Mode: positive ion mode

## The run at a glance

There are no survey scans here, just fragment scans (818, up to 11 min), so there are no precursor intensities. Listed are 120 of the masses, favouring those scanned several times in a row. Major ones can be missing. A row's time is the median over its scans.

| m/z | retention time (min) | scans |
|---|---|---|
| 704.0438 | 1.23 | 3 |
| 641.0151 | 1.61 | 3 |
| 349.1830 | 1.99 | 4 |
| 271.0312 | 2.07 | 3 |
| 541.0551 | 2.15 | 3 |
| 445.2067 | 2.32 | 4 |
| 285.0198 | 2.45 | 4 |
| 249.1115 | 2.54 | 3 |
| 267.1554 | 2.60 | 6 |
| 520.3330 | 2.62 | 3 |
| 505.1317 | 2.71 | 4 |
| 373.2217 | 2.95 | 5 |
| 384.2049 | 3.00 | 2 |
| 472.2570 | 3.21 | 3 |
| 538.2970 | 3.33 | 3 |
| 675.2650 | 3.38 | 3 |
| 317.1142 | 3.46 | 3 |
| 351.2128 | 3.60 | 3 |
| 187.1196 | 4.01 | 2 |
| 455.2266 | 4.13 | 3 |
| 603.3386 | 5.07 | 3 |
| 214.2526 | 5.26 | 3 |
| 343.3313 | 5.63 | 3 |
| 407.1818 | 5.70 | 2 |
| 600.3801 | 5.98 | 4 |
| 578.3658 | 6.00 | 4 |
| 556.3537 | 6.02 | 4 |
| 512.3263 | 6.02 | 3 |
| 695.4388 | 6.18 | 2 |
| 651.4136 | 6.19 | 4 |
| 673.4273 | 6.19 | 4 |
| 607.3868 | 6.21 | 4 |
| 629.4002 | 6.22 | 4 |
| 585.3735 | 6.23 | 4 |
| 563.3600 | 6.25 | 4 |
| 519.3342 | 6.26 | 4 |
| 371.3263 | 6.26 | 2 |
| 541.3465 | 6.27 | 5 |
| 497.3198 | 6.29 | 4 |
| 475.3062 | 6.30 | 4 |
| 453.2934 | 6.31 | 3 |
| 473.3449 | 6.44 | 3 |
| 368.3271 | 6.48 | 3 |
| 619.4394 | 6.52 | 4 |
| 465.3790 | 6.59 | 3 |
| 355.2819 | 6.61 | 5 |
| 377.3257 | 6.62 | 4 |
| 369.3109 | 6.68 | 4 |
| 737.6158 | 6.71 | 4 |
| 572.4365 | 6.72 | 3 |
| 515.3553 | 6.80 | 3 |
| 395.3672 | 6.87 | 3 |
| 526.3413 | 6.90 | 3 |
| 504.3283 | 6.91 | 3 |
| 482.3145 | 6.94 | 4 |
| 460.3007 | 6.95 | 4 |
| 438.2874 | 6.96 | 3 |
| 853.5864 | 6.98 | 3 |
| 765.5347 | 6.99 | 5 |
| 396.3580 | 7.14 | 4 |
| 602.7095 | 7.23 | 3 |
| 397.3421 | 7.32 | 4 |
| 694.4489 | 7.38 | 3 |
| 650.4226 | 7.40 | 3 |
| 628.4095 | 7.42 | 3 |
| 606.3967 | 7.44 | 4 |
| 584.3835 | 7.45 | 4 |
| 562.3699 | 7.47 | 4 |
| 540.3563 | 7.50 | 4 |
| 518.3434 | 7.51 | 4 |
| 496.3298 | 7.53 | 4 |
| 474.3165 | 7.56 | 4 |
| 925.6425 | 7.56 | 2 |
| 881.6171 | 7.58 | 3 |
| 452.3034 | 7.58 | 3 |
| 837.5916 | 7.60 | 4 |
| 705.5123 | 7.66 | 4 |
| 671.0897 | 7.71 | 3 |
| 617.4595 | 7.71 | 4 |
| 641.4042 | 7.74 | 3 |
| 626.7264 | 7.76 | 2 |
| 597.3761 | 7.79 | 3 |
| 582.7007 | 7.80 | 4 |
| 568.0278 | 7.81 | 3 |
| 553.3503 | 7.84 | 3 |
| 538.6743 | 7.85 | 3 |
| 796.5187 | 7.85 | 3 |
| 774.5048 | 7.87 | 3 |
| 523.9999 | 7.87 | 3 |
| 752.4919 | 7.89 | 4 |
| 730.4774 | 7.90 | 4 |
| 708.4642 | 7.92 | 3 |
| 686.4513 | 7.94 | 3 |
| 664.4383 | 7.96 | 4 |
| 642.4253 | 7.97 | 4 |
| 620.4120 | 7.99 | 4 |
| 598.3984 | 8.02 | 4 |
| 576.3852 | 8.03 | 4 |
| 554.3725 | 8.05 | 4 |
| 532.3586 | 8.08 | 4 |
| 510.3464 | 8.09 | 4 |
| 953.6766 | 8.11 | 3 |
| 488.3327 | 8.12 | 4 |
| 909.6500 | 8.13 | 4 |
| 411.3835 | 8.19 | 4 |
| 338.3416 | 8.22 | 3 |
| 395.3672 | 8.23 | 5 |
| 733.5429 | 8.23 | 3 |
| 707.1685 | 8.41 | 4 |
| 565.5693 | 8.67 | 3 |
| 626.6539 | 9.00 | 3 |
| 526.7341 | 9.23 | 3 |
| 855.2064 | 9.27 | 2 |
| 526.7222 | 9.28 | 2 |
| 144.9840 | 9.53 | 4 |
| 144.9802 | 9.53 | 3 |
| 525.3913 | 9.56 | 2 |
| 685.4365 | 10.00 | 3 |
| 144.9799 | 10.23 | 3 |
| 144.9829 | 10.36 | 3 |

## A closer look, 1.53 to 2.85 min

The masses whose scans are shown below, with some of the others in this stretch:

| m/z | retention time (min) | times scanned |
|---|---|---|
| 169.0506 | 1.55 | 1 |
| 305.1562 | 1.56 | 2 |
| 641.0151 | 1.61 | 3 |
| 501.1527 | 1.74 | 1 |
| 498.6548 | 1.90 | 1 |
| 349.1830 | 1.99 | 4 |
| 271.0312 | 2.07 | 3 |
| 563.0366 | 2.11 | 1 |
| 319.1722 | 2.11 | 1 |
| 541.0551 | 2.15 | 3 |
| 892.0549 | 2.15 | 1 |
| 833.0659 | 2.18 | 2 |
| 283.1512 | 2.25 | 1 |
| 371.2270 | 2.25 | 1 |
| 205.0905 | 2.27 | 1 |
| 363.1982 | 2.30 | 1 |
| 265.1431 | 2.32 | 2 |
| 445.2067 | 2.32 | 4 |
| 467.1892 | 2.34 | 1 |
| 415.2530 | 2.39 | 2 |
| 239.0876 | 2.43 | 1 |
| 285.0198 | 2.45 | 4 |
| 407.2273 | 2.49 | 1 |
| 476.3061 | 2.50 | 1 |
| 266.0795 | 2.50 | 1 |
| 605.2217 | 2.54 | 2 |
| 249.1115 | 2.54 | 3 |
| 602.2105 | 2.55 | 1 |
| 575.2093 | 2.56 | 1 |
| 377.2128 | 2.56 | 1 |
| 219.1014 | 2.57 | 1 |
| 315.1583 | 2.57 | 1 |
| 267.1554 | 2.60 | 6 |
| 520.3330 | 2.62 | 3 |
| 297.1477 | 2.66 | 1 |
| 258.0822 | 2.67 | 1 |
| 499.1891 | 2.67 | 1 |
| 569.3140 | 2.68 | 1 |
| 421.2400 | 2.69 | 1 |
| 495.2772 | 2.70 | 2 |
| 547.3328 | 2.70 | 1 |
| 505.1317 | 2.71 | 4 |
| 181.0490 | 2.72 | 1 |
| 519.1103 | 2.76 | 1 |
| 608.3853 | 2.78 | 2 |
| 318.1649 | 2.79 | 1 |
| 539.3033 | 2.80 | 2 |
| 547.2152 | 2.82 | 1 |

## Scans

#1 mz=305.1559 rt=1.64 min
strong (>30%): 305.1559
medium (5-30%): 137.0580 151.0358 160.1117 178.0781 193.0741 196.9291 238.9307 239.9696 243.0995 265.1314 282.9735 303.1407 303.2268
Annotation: The ion is C12H26NaO7+. Another ion of the same compound would help confirm this.

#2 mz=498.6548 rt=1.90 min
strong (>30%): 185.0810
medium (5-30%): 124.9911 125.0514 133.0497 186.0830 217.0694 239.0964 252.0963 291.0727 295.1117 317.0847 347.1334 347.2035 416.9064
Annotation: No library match. Formula: undetermined.

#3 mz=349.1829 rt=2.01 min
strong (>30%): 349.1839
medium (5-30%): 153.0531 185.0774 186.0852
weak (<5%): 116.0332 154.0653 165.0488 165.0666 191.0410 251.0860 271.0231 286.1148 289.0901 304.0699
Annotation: [M+Na]+ of C14H30O8; probably heptaethylene glycol, OCCOCCOCCOCCOCCOCCOCCO or a near isomer. Another ion of the same compound would help confirm this.
Fragment ions: 185.0774: C7H14NaO4+ loss of C7H16O4; 349.1839: C14H30NaO8+ precursor

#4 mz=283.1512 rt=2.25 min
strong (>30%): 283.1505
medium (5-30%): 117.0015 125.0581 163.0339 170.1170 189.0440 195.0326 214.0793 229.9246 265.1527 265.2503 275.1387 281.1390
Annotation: Ion formula probably C13H24NaO5+. This scan alone may not settle the call.

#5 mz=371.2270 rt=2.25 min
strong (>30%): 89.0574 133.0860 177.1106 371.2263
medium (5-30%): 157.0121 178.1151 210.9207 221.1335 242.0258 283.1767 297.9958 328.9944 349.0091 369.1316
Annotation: Ion formula probably C16H35O9+.

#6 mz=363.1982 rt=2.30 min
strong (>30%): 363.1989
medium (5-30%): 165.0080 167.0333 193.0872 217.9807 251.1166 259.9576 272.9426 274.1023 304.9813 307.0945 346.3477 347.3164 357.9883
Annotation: Ion formula probably C22H24FN4+.

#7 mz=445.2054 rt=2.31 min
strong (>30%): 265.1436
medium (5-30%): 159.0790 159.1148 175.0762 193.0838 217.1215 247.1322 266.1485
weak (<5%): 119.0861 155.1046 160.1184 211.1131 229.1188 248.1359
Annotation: Tentatively dihydrophaseic acid 4-O-glucoside, CC(C=CC1(O)C2(C)COC1(C)CC(OC1OC(CO)C(O)C(O)C1O)C2)=CC(=O)O or a related isomer (C21H32O10, [M+H]+). This scan alone may not settle the call.
Ranked candidates for C21H32O10 [M+H]+: dihydrophaseic acid 4-O-glucoside, CC(C=CC1(O)C2(C)COC1(C)CC(OC1OC(CO)C(O)C(O)C1O)C2)=CC(=O)O (0.46); none of these (0.54)
Fragment ions: 119.0861: C9H11+; 217.1215: C14H17O2+; 247.1322: C15H19O3+ loss of C6H14O7; 265.1436: C15H21O4+ loss of C6H12O6

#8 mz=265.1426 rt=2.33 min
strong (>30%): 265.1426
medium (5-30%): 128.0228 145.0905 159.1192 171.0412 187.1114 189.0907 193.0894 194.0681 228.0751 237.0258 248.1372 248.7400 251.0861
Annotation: The ion is C15H21O4+. This scan alone may not settle the call.

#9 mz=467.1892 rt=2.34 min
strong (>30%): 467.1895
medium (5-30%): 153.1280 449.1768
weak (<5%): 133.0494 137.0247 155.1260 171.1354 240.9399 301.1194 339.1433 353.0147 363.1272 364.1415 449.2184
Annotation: Comes out with scan 7, and the two masses fit one molecule, C21H32O10, as [M+H]+ there and [M+Na]+ here. That would make the ion C21H32NaO10+.

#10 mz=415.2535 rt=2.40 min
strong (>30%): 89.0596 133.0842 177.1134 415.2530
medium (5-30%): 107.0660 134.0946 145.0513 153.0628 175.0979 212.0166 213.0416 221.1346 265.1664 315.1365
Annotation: The ion is C18H39O10+.

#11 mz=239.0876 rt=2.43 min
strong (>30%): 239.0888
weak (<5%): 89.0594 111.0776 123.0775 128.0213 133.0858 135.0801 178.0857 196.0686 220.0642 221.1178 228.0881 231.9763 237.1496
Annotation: Ion formula probably C10H16NaO5+. This scan alone may not settle the call.

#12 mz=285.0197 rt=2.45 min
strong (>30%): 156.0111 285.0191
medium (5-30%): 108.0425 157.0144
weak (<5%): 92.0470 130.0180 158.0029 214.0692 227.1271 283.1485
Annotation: Tentatively Sulfachloropyridazine, Nc1ccc(S(=O)(=O)Nc2ccc(Cl)nn2)cc1 (C10H9ClN4O2S, [M+H]+). Class: Benzene and substituted derivatives. This scan alone may not settle the call.
Ranked candidates for C10H9ClN4O2S [M+H]+: Sulfachloropyridazine, Nc1ccc(S(=O)(=O)Nc2ccc(Cl)nn2)cc1 (0.54); Sulfaclozine, Nc1ccc(S(=O)(=O)Nc2cncc(Cl)n2)cc1 (0.33); sulfachlorpyrazine, Nc1ccc(S(=O)(=O)Nc2cnc(Cl)cn2)cc1 (0.03); none of these (0.10)
Fragment ions: 108.0425: C4H4N4+•; 156.0111: C6H6NO2S+ loss of C4H4ClN3; 285.0191: C10H10ClN4O2S+ precursor

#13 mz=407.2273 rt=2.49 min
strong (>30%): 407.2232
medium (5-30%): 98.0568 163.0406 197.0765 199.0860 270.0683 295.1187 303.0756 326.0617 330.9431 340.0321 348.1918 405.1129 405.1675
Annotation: Ion formula probably C17H36NaO9+. Another ion of the same compound would help confirm this.

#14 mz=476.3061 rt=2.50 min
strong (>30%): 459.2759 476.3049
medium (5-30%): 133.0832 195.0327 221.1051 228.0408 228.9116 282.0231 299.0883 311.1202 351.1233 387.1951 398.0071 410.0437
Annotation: Ion formula probably C20H46NO11+. This scan alone may not settle the call.

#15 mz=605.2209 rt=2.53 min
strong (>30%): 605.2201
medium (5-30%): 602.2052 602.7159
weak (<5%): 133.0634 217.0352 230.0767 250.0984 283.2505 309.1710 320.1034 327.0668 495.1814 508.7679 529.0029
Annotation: The ion is C28H38NaO13+. This scan alone may not settle the call.

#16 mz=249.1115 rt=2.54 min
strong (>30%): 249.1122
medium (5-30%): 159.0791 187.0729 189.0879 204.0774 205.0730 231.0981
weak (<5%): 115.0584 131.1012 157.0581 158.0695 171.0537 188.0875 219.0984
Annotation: Ion formula probably C14H17O4+.

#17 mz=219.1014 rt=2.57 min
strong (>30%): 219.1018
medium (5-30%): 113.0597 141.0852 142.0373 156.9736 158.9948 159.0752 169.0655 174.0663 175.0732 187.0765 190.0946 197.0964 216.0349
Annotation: The ion is C13H15O3+. This scan alone may not settle the call.

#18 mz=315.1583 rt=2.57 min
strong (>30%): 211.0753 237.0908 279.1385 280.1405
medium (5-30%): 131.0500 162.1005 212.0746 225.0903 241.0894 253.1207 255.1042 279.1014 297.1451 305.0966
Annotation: Ion formula probably C19H23O4+. This scan alone may not settle the call.
Fragment ions: 211.0753: C14H11O2+ loss of C5H12O2; 225.0903: C15H13O2+ loss of C4H10O2; 237.0908: C16H13O2+; 253.1207: C17H17O2+ loss of C2H6O2; 279.1385: C19H19O2+ loss of 2 H2O

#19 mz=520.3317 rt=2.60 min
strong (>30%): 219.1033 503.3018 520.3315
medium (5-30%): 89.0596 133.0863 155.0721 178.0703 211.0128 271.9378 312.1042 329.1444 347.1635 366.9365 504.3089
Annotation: The ion is C22H50NO12+. This scan alone may not settle the call.

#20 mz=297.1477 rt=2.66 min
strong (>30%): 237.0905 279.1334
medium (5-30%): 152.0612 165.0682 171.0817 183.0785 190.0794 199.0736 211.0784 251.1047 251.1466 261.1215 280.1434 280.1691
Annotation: The ion is C19H21O3+. This scan alone may not settle the call.

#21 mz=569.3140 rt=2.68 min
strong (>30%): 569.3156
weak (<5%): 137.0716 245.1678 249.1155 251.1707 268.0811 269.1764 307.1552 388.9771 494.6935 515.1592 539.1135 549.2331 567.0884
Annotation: Ion formula probably C24H50NaO13+. Another ion of the same compound would help confirm this.

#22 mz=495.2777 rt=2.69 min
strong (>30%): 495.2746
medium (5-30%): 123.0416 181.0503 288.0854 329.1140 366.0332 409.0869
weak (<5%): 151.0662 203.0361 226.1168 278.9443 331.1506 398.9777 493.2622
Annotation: Ion formula probably C21H44NaO11+. Another ion of the same compound would help confirm this.

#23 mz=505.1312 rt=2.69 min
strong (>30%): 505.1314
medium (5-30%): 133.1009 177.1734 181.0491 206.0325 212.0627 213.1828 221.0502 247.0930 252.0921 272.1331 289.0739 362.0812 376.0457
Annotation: Ion formula probably C22H26NaO12+. This scan alone may not settle the call.

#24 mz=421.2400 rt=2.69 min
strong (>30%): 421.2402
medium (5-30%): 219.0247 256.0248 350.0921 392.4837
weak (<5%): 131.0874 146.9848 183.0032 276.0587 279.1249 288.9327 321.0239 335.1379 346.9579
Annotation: Ion formula probably C18H38NaO9+. Another ion of the same compound would help confirm this.

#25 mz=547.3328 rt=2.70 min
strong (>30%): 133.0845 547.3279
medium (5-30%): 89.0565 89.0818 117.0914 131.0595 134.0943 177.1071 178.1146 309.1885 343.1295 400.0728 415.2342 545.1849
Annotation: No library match. Formula: undetermined. By mass alone: 131.0595 C8H7N2+, 117.0914 C6H13O2+.

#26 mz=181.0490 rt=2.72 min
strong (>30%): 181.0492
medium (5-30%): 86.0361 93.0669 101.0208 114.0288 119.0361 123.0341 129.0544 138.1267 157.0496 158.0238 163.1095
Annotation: Ion formula probably C9H9O4+. This scan alone may not settle the call.

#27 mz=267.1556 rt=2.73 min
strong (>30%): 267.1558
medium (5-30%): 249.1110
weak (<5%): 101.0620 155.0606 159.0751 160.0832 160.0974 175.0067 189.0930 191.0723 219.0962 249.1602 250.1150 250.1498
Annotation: Ion formula probably C13H24NaO4+. This scan alone may not settle the call.

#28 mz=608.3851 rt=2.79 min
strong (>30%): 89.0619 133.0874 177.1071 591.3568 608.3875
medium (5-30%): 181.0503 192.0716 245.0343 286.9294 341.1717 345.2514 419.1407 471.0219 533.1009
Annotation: The ion is C26H58NO14+. This scan alone may not settle the call.

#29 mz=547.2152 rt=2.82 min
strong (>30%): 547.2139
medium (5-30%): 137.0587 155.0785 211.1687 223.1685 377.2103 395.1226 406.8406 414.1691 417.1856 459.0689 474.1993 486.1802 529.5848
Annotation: Ion formula probably C26H36NaO11+. This scan alone may not settle the call.

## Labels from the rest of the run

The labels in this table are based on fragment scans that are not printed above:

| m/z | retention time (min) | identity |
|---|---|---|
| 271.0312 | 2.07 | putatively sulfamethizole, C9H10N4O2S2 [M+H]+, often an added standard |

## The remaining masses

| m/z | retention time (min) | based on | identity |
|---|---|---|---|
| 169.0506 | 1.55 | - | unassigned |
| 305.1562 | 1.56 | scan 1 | probably C12H26NaO7+ |
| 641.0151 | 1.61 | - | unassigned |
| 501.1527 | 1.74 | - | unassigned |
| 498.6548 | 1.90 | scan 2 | unassigned |
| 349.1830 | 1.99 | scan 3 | likely heptaethylene glycol or an isomer, C14H30O8 [M+Na]+, usually a lab contaminant |
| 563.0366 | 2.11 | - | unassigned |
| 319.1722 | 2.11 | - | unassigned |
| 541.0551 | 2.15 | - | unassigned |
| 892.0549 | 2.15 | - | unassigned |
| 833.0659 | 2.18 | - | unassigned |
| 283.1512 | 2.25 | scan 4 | tentatively C13H24NaO5+ |
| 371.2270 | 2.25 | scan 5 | tentatively C16H35O9+ |
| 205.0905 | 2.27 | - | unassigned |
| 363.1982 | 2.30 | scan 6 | tentatively C22H24FN4+ |
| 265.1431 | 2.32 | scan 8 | probably C15H21O4+ |
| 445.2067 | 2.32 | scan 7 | tentatively dihydrophaseic acid 4-O-glucoside or an isomer, C21H32O10 [M+H]+ |
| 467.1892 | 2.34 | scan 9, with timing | probably [M+Na]+ of the molecule that gives 445.2067 (tentatively dihydrophaseic acid 4-O-glucoside or an isomer) |
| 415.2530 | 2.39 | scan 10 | probably C18H39O10+ |
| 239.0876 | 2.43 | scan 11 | tentatively C10H16NaO5+ |
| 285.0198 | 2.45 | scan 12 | tentatively Sulfachloropyridazine, C10H9ClN4O2S [M+H]+, often an added standard |
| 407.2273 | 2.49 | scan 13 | tentatively C17H36NaO9+ |
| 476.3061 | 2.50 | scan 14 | tentatively C20H46NO11+ |
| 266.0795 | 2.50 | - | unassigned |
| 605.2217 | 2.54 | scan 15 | probably C28H38NaO13+ |
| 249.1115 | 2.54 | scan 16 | tentatively C14H17O4+ |
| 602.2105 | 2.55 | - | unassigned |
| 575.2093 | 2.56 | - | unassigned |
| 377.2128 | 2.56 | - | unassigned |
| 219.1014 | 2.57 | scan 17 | probably C13H15O3+ |
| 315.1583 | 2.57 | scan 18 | tentatively C19H23O4+ |
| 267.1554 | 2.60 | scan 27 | tentatively C13H24NaO4+ |
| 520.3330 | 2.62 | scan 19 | probably C22H50NO12+ |
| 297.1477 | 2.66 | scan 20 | probably C19H21O3+ |
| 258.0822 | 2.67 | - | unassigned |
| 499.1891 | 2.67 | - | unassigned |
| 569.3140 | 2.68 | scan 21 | tentatively C24H50NaO13+ |
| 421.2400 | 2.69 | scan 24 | tentatively C18H38NaO9+ |
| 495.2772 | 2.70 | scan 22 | tentatively C21H44NaO11+ |
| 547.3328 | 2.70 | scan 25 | unassigned |
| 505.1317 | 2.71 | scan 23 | tentatively C22H26NaO12+ |
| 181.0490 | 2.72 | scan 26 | tentatively C9H9O4+ |
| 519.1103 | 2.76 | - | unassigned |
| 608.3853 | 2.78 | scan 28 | probably C26H58NO14+ |
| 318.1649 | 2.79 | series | probably an ethoxylated polymer, one of a series with steps of C2H4O |
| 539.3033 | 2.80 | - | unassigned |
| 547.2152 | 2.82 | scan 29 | tentatively C26H36NaO11+ |

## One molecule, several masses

- At 2.32 min, 2 masses probably come from one molecule, tentatively dihydrophaseic acid 4-O-glucoside or an isomer (C21H32O10): 445.2067 [M+H]+ and 467.1892 [M+Na]+.